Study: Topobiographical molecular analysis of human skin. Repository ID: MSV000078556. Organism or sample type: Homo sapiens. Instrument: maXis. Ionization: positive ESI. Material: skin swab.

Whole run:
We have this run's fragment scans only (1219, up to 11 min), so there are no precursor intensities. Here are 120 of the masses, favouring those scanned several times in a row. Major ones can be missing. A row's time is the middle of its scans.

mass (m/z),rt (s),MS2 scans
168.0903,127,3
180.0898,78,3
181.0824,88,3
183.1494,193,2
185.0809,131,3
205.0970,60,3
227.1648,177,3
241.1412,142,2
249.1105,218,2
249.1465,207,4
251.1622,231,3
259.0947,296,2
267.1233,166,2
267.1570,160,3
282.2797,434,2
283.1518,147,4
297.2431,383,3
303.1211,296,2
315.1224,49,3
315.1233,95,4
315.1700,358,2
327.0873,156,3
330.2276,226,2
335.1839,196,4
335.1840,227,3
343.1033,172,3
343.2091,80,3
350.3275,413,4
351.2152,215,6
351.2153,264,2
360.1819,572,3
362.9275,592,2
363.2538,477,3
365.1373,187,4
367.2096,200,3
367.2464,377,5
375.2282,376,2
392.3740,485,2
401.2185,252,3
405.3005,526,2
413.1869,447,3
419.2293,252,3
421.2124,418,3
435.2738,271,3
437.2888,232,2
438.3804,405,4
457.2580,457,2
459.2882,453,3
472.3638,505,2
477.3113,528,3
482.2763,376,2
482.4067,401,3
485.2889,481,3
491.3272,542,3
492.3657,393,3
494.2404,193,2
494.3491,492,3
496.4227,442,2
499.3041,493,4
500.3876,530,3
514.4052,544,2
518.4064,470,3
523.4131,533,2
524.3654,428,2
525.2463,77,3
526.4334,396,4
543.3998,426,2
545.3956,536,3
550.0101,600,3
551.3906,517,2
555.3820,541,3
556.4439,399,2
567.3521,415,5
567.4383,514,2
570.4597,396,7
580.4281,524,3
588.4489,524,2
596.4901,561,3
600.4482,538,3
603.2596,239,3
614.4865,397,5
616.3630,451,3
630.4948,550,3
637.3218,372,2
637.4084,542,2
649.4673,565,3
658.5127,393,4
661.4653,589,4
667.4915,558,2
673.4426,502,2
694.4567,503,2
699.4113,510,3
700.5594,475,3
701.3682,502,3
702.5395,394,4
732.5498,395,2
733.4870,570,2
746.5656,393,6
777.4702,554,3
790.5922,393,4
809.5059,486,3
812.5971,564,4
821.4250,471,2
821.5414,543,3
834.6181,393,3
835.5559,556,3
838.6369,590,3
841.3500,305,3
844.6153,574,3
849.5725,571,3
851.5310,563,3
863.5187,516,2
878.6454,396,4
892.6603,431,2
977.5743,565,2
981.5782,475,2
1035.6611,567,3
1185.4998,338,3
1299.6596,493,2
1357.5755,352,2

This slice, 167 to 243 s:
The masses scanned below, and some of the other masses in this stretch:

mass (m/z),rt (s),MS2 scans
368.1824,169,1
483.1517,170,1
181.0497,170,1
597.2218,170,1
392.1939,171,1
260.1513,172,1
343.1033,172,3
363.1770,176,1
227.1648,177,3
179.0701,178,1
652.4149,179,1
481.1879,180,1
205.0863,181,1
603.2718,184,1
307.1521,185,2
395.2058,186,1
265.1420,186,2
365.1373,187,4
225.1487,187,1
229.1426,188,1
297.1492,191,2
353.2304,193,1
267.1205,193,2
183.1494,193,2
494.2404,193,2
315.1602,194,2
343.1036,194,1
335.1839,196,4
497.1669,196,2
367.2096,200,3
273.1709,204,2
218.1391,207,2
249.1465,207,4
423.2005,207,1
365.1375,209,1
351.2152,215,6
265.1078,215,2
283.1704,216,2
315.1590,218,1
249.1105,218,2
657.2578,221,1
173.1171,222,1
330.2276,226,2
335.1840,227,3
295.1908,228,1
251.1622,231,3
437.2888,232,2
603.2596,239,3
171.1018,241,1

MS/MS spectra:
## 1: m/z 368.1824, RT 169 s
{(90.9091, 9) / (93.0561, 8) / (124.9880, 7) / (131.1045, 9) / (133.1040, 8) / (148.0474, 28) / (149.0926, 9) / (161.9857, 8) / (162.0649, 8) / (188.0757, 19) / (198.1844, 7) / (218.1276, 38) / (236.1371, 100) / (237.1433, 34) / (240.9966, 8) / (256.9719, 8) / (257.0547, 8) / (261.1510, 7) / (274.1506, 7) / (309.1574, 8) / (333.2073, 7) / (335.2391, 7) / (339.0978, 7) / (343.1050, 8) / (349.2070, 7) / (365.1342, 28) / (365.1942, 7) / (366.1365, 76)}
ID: Likely formula C17H25N3O6 ([M+H]+, ion C17H26N3O6+). This scan alone may not settle the call.
Fragment ions:
236.1371 = C12H18N3O2+ (loss of C5H8O4)
218.1276 = C12H16N3O+ (loss of C5H10O5)
162.0649 = C8H8N3O+
149.0926 = C5H13N2O3+
Structure candidates for C17H25N3O6 [M+H]+, most likely first:
CCCCCC(O)c1cnc2ccn(C3OC(CO)C(O)C3O)c(=O)n12 (in silico) (0.11)
not listed (0.89)

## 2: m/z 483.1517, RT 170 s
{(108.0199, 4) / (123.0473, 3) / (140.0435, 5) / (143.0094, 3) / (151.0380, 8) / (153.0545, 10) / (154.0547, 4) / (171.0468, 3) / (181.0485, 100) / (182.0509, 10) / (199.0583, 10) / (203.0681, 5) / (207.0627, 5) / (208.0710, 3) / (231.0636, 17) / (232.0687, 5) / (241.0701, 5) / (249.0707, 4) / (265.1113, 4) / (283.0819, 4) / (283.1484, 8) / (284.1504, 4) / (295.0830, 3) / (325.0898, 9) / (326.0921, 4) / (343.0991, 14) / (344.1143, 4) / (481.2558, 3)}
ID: [M+H]+ of C22H26O12; a weak lead is 4-Hydroxy-2-methoxyphenol 1-O-(6-O-syringoyl)glucoside, COc1cc(O)ccc1OC1OC(COC(=O)c2cc(OC)c(O)c(OC)c2)C(O)C(O)C1O or something close to it. Class: Tannins.
Fragment ions:
343.0991 = C15H19O9+ (loss of C7H8O3)
325.0898 = C15H17O8+ (loss of C7H10O4)
241.0701 = C11H13O6+
231.0636 = C13H11O4+
207.0627 = C11H11O4+
203.0681 = C12H11O3+
199.0583 = C9H11O5+
181.0485 = C9H9O4+
153.0545 = C8H9O3+
151.0380 = C8H7O3+
Structure candidates for C22H26O12 [M+H]+, most likely first:
4-Hydroxy-2-methoxyphenol 1-O-(6-O-syringoyl)glucoside, COc1cc(O)ccc1OC1OC(COC(=O)c2cc(OC)c(O)c(OC)c2)C(O)C(O)C1O (0.20)
COc1cc(OC2OC(COC(=O)c3cc(OC)c(O)c(OC)c3)C(O)C(O)C2O)ccc1O (0.11)
not listed (0.69)

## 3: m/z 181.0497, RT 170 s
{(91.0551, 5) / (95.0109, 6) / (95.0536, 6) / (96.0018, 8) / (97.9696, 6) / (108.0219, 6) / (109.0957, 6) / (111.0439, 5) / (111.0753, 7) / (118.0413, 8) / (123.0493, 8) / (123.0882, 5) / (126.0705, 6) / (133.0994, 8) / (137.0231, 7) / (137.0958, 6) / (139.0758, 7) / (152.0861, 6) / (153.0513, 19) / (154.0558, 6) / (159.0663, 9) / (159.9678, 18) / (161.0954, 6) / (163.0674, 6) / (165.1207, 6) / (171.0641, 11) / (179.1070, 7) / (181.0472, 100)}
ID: Best ion formula, uncertain: C9H9O4+. This scan alone may not settle the call.

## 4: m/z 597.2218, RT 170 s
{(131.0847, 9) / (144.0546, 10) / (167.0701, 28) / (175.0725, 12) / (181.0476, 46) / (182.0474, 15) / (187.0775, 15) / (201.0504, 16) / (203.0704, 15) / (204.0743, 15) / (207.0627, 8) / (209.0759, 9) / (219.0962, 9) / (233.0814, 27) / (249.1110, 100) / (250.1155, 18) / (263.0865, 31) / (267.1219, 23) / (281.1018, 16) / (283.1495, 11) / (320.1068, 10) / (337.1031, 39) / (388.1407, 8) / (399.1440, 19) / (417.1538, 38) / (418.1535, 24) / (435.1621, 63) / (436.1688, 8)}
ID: Likely formula C28H36O14 ([M+H]+, ion C28H37O14+). This scan alone may not settle the call.
Fragment ions:
435.1621 = C22H27O9+ (loss of C6H10O5)
417.1538 = C22H25O8+ (loss of C6H12O6)
281.1018 = C14H17O6+
267.1219 = C14H19O5+
263.0865 = C21H11+
249.1110 = C14H17O4+
233.0814 = C13H13O4+
207.0627 = C11H11O4+
203.0704 = C12H11O3+
181.0476 = C9H9O4+
175.0725 = C11H11O2+
167.0701 = C9H11O3+
131.0847 = C10H11+

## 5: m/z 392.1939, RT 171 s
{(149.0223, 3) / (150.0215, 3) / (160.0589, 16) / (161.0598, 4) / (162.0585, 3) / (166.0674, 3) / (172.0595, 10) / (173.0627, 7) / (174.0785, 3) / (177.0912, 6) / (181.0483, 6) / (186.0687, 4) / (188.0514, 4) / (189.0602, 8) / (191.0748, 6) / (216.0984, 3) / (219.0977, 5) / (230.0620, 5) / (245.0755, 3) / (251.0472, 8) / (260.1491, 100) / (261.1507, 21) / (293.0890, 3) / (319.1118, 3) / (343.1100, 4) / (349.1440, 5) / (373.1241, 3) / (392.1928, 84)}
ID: Likely formula C18H25N5O5 ([M+H]+, ion C18H26N5O5+). Class: Purine nucleosides. This scan alone may not settle the call.
Fragment ions:
392.1928 = precursor
260.1491 = C13H18N5O+ (loss of C5H8O4)
191.0748 = C5H11N4O4+
189.0602 = C5H9N4O4+
177.0912 = C11H13O2+
160.0589 = C6H10NO4+
Structure candidates for C18H25N5O5 [M+H]+, most likely first:
CCCCCC(O)c1cnc2c3ncn(C4OC(CO)C(O)C4O)c3ncn12 (in silico) (0.16)
CCCCCC(O)C#Cc1nc(N)c2ncn(C3OC(CO)C(O)C3O)c2n1 (0.09)
not listed (0.75)

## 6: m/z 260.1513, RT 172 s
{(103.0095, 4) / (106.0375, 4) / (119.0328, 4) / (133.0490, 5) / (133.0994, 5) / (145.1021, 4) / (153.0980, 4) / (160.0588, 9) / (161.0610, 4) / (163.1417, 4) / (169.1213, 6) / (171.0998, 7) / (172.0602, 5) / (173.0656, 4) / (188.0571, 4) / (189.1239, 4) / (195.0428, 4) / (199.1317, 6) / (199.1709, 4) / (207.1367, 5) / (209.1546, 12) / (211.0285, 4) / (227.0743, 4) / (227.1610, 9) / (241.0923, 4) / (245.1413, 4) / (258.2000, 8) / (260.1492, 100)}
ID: Best ion formula, uncertain: C13H18N5O+. This scan alone may not settle the call.

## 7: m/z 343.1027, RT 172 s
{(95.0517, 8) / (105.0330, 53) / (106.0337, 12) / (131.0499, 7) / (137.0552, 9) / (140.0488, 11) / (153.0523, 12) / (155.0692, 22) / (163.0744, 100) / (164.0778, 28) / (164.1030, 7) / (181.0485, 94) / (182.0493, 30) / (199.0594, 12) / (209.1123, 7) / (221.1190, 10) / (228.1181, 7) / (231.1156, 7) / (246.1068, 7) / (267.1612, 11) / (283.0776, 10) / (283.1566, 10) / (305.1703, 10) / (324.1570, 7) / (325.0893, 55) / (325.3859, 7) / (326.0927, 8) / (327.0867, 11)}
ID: Likely formula C15H20O10 ([M+H-H2O]+, ion C15H19O9+). This scan alone may not settle the call.
Fragment ions:
325.0893 = C15H17O8+ (loss of H2O)
283.0776 = C13H15O7+ (loss of C2H4O2)
199.0594 = C9H11O5+ (loss of C6H8O4)
181.0485 = C9H9O4+ (loss of C6H10O5)
163.0744 = C10H11O2+ (loss of C5H8O7)
155.0692 = C8H11O3+ (loss of C7H8O6)
153.0523 = C8H9O3+ (loss of C7H10O6)
131.0499 = C9H7O+
105.0330 = C7H5O+
Structure candidates for C15H20O10 [M+H-H2O]+, most likely first:
COc1cc(C(=O)OCC2OC(O)C(O)C(O)C2O)cc(OC)c1O (0.24)
Benzoic acid + 1O, 2MeO, O-Hex, COc1cc(C(=O)OC2OC(CO)C(O)C(O)C2O)cc(OC)c1O (0.07)
COc1cc(C(=O)OC2C(O)OC(CO)C(O)C2O)cc(OC)c1O (0.04)
COc1cc(C(=O)OC2C(O)C(O)OC(CO)C2O)cc(OC)c1O (in silico) (0.03)
not listed (0.62)

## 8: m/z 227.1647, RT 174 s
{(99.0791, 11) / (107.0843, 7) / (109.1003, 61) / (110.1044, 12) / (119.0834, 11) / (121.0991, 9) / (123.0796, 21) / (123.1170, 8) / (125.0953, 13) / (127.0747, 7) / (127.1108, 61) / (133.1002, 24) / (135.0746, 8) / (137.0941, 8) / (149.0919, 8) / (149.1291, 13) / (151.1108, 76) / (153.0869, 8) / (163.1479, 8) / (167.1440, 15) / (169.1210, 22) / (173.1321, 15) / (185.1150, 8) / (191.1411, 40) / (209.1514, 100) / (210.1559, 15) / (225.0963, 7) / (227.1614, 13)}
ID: Likely formula C13H22O3 ([M+H]+, ion C13H23O3+).
Fragment ions:
227.1614 = precursor
209.1514 = C13H21O2+ (loss of H2O)
191.1411 = C13H19O+ (loss of 2 H2O)
185.1150 = C10H17O3+ (loss of C3H6)
173.1321 = C13H17+ (loss of 3 H2O)
169.1210 = C10H17O2+ (loss of C3H6O)
167.1440 = C11H19O+ (loss of C2H4O2)
163.1479 = C12H19+ (loss of CH2O2 + H2O)
151.1108 = C10H15O+ (loss of C3H8O2)
137.0941 = C9H13O+ (loss of C4H10O2)
133.1002 = C10H13+
127.1108 = C8H15O+ (loss of C5H8O2)
127.0747 = C7H11O2+ (loss of C6H12O)
125.0953 = C8H13O+ (loss of C5H10O2)
123.1170 = C9H15+ (loss of C4H8O3)
123.0796 = C8H11O+ (loss of C5H12O2)
121.0991 = C9H13+ (loss of C4H10O3)
119.0834 = C9H11+
109.1003 = C8H13+ (loss of C5H10O3)
107.0843 = C8H11+ (loss of C5H12O3)
99.0791 = C6H11O+ (loss of C7H12O2)
Structure candidates for C13H22O3 [M+H]+, most likely first:
6,6-dimethyl-2,5,10-undecanetrione, CC(=O)CCCC(C)(C)C(=O)CCC(C)=O (0.19)
not listed (0.81)

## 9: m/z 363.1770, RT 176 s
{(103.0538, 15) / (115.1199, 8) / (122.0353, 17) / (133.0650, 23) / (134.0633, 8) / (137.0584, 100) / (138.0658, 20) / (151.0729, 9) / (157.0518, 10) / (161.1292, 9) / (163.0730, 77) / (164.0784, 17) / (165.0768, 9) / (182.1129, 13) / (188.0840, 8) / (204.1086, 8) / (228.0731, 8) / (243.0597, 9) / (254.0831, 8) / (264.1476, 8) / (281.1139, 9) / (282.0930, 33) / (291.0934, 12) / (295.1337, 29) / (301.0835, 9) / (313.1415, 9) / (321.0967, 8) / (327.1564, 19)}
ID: [M+H]+ of C20H26O6; a weak lead is Secoisolariciresinol, COc1cc(CC(CO)C(CO)Cc2ccc(O)c(OC)c2)ccc1O or something close to it.
Fragment ions:
327.1564 = C20H23O4+ (loss of 2 H2O)
313.1415 = C19H21O4+
295.1337 = C19H19O3+
281.1139 = C18H17O3+
163.0730 = C10H11O2+
151.0729 = C9H11O2+
137.0584 = C8H9O2+
133.0650 = C9H9O+
103.0538 = C8H7+
Structure candidates for C20H26O6 [M+H]+, most likely first:
Secoisolariciresinol, COc1cc(CC(CO)C(CO)Cc2ccc(O)c(OC)c2)ccc1O (0.34)
Tetrahydrodehydrodiconiferyl alcohol, COc1cc(CC(CO)c2cc(CCCO)cc(OC)c2O)ccc1O (0.08)
COc1cc(CC(CO)C(CO)Cc2ccc(O)c(CO)c2)ccc1O (0.07)
not listed (0.51)

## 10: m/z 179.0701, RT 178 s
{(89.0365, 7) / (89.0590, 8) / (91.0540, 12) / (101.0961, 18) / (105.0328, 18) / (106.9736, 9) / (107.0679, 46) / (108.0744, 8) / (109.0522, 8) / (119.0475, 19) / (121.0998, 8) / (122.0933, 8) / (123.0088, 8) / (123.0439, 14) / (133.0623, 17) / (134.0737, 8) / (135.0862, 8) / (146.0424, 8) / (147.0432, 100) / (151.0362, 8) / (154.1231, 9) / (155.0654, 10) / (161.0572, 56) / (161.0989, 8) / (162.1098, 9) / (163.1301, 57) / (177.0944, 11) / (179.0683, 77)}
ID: Likely formula C10H10O3 ([M+H]+, ion C10H11O3+).
Fragment ions:
179.0683 = precursor
161.0572 = C10H9O2+ (loss of H2O)
147.0432 = C9H7O2+ (loss of CH4O)
133.0623 = C9H9O+ (loss of CH2O2)
123.0439 = C7H7O2+ (loss of C3H4O)
119.0475 = C8H7O+ (loss of C2H4O2)
105.0328 = C7H5O+ (loss of C3H6O2)
91.0540 = C7H7+ (loss of C3H4O3)
89.0365 = C7H5+ (loss of C3H6O3)
Structure candidates for C10H10O3 [M+H]+, most likely first:
Methyl 4-hydroxycinnamate, COC(=O)C=Cc1ccc(O)cc1 (0.11)
Coniferyl aldehyde, COc1cc(C=CC=O)ccc1O (0.07)
not listed (0.82)

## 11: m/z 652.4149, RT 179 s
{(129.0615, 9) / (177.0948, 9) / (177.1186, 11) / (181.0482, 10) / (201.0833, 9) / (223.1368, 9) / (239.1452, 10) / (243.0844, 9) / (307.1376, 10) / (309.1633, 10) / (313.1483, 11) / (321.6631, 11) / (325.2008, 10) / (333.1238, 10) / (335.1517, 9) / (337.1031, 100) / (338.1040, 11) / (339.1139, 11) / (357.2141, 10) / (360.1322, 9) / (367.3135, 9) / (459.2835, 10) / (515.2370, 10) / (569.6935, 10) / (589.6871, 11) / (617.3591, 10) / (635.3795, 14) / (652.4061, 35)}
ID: Best ion formula, uncertain: C28H62NO15+. This scan alone may not settle the call.

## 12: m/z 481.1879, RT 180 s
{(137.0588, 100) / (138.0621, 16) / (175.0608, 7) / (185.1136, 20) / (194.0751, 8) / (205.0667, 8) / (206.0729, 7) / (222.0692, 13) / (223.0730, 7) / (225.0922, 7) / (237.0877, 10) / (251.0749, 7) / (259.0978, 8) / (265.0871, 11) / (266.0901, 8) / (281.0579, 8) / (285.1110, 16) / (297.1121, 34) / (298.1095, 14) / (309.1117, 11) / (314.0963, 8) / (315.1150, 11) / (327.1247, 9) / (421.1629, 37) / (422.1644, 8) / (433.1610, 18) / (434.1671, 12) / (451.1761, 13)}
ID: Best ion formula, uncertain: C27H29O8+. This scan alone may not settle the call.
Fragment ions:
451.1761 = C26H27O7+ (loss of CH2O)
433.1610 = C26H25O6+ (loss of CH4O2)
421.1629 = C25H25O6+ (loss of C2H4O2)
327.1247 = C19H19O5+ (loss of C8H10O3)
315.1150 = C25H15+
309.1117 = C19H17O4+ (loss of C8H12O4)
297.1121 = C18H17O4+ (loss of C9H12O4)
285.1110 = C17H17O4+ (loss of C10H12O4)
265.0871 = C17H13O3+
259.0978 = C15H15O4+
251.0749 = C9H15O8+
237.0877 = C16H13O2+
225.0922 = C15H13O2+
223.0730 = C15H11O2+
175.0608 = C7H11O5+
137.0588 = C8H9O2+

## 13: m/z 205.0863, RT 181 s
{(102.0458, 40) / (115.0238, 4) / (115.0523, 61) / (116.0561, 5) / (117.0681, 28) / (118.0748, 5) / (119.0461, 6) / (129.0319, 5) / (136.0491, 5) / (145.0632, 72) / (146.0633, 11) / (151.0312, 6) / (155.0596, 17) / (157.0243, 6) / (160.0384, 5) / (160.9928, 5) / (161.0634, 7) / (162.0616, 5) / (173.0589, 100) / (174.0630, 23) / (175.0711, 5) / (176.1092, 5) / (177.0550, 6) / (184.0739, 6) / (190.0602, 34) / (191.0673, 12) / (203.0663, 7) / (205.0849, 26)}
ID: Best ion formula, uncertain: C12H13O3+. This scan alone may not settle the call.
Fragment ions:
205.0849 = precursor
191.0673 = C11H11O3+ (loss of CH2)
177.0550 = C10H9O3+ (loss of C2H4)
173.0589 = C11H9O2+ (loss of CH4O)
145.0632 = C10H9O+ (loss of C2H4O2)
129.0319 = C9H5O+ (loss of C3H8O2)
117.0681 = C9H9+ (loss of C3H4O3)
115.0523 = C9H7+ (loss of C3H6O3)

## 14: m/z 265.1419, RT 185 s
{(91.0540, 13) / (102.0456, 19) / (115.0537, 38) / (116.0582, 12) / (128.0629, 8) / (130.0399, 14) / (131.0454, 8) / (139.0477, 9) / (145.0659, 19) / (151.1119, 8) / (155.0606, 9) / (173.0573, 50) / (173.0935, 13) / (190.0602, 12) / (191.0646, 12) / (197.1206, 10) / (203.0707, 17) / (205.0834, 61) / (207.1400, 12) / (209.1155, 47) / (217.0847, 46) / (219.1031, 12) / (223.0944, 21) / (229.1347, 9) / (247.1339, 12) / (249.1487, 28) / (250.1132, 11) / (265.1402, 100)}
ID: Best ion formula, uncertain: C15H21O4+.
Fragment ions:
265.1402 = precursor
247.1339 = C15H19O3+ (loss of H2O)
223.0944 = C12H15O4+ (loss of C3H6)
217.0847 = C13H13O3+
209.1155 = C12H17O3+ (loss of C3H4O)
205.0834 = C12H13O3+ (loss of C3H8O)
203.0707 = C12H11O3+
173.0935 = C12H13O+ (loss of C3H8O3)
151.1119 = C10H15O+ (loss of C5H6O3)
145.0659 = C10H9O+ (loss of C5H12O3)
115.0537 = C9H7+ (loss of C6H14O4)
91.0540 = C7H7+ (loss of C8H14O4)

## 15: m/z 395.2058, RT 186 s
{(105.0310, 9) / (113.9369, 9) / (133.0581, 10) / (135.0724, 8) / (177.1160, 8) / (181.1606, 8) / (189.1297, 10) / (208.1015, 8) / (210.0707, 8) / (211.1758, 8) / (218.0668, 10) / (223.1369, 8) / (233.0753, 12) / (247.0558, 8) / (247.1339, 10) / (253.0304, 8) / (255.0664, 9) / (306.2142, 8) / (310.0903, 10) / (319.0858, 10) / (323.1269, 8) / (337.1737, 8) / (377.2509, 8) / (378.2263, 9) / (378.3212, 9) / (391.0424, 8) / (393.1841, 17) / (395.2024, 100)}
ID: Best ion formula, uncertain: C19H32NaO7+. This ion alone may not settle the call.

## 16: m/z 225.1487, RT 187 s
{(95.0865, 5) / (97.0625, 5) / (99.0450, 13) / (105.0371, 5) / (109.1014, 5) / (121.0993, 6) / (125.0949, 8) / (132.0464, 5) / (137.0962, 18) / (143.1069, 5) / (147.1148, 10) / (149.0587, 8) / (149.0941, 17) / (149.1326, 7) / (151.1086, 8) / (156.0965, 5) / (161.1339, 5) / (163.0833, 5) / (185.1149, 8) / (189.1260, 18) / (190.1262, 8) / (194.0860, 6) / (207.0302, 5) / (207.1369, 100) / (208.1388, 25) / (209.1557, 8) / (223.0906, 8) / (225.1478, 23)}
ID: Best ion formula, uncertain: C13H21O3+.
Fragment ions:
225.1478 = precursor
207.1369 = C13H19O2+ (loss of H2O)
189.1260 = C13H17O+ (loss of 2 H2O)
185.1149 = C10H17O3+ (loss of C3H4)
149.1326 = C11H17+ (loss of C2H4O3)
149.0941 = C10H13O+ (loss of C3H8O2)
147.1148 = C11H15+ (loss of C2H6O3)
143.1069 = C8H15O2+ (loss of C5H6O)
137.0962 = C9H13O+ (loss of C4H8O2)
125.0949 = C8H13O+ (loss of C5H8O2)
121.0993 = C9H13+ (loss of C4H8O3)
109.1014 = C8H13+ (loss of C5H8O3)
99.0450 = C5H7O2+ (loss of C8H14O)
97.0625 = C6H9O+ (loss of C7H12O2)
95.0865 = C7H11+ (loss of C6H10O3)

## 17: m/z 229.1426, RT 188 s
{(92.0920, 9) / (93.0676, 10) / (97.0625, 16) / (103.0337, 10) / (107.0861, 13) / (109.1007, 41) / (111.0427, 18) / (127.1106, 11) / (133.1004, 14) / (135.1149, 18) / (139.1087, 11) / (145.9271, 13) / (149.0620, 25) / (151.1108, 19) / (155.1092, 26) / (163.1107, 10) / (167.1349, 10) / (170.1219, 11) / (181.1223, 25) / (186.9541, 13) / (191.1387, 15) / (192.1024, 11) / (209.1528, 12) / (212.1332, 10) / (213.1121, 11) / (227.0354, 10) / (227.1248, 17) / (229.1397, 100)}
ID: Best ion formula, uncertain: C12H21O4+.

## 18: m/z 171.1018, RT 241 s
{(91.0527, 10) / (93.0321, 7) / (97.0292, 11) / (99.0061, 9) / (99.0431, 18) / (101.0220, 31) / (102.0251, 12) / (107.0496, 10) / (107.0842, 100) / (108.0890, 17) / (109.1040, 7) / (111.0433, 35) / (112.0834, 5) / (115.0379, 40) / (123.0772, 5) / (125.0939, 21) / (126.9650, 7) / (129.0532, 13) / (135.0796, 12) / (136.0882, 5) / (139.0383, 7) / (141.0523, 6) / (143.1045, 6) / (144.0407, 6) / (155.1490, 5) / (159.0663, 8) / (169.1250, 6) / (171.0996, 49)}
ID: Composition C9H15O3+; not identified further.
Fragment ions:
171.0996 = precursor
143.1045 = C8H15O2+ (loss of CO)
141.0523 = C7H9O3+ (loss of C2H6)
135.0796 = C9H11O+ (loss of 2 H2O)
129.0532 = C6H9O3+ (loss of C3H6)
125.0939 = C8H13O+ (loss of CH2O2)
115.0379 = C5H7O3+ (loss of C4H8)
111.0433 = C6H7O2+ (loss of C3H8O)
107.0842 = C8H11+ (loss of CH2O2 + H2O)
107.0496 = C7H7O+
101.0220 = C4H5O3+ (loss of C5H10)
99.0431 = C5H7O2+ (loss of C4H8O)
99.0061 = C4H3O3+ (loss of C5H12)
97.0292 = C5H5O2+ (loss of C4H10O)
93.0321 = C6H5O+
91.0527 = C7H7+
Structure candidates for C9H14O3 [M+H]+, most likely first:
CC1CC(O)C2CC(=O)OCC12 (0.09)
5-methyl-3-(2-oxobutyl)-dihydrofuran-2-one, CCC(=O)CC1CC(C)OC1=O (0.04)
not listed (0.87)

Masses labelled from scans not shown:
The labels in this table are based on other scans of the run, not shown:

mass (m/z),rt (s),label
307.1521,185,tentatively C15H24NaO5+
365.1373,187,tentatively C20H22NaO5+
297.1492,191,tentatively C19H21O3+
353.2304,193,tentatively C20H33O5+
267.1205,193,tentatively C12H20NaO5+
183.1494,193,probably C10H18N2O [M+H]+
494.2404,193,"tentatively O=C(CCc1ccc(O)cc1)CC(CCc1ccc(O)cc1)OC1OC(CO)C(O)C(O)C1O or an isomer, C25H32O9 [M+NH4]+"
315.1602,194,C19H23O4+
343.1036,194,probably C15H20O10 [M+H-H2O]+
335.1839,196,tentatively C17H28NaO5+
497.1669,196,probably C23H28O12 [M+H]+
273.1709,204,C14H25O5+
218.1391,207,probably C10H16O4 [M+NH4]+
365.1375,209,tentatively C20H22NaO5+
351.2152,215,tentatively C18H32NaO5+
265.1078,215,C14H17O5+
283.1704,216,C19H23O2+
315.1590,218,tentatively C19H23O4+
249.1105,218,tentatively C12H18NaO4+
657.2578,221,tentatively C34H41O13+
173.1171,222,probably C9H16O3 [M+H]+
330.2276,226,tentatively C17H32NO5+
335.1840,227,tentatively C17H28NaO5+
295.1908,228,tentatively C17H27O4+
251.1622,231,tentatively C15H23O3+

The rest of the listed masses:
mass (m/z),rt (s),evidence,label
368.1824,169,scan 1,probably C17H25N3O6 [M+H]+
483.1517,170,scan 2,"tentatively 4-Hydroxy-2-methoxyphenol 1-O-(6-O-syringoyl)glucoside or an isomer, C22H26O12 [M+H]+"
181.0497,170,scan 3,tentatively C9H9O4+
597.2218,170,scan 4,probably C28H36O14 [M+H]+
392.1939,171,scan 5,probably C18H25N5O5 [M+H]+
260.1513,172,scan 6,tentatively C13H18N5O+
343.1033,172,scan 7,probably C15H20O10 [M+H-H2O]+
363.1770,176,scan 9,"tentatively Secoisolariciresinol or an isomer, C20H26O6 [M+H]+"
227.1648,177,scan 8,probably C13H22O3 [M+H]+
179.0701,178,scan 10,probably C10H10O3 [M+H]+
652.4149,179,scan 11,tentatively C28H62NO15+
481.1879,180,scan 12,tentatively C27H29O8+
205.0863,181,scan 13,tentatively C12H13O3+
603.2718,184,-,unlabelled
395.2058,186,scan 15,tentatively C19H32NaO7+
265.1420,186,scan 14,tentatively C15H21O4+
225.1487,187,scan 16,tentatively C13H21O3+
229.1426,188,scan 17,tentatively C12H21O4+
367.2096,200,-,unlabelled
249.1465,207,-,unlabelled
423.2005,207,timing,probably [2M+Na]+ of the molecule that gives 218.1391 (C10H16O4)
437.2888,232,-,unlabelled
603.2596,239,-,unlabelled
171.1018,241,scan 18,C9H15O3+

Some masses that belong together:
- At 207 s, 2 masses probably come from one molecule, C10H16O4: 218.1391 [M+NH4]+ and 423.2005 [2M+Na]+.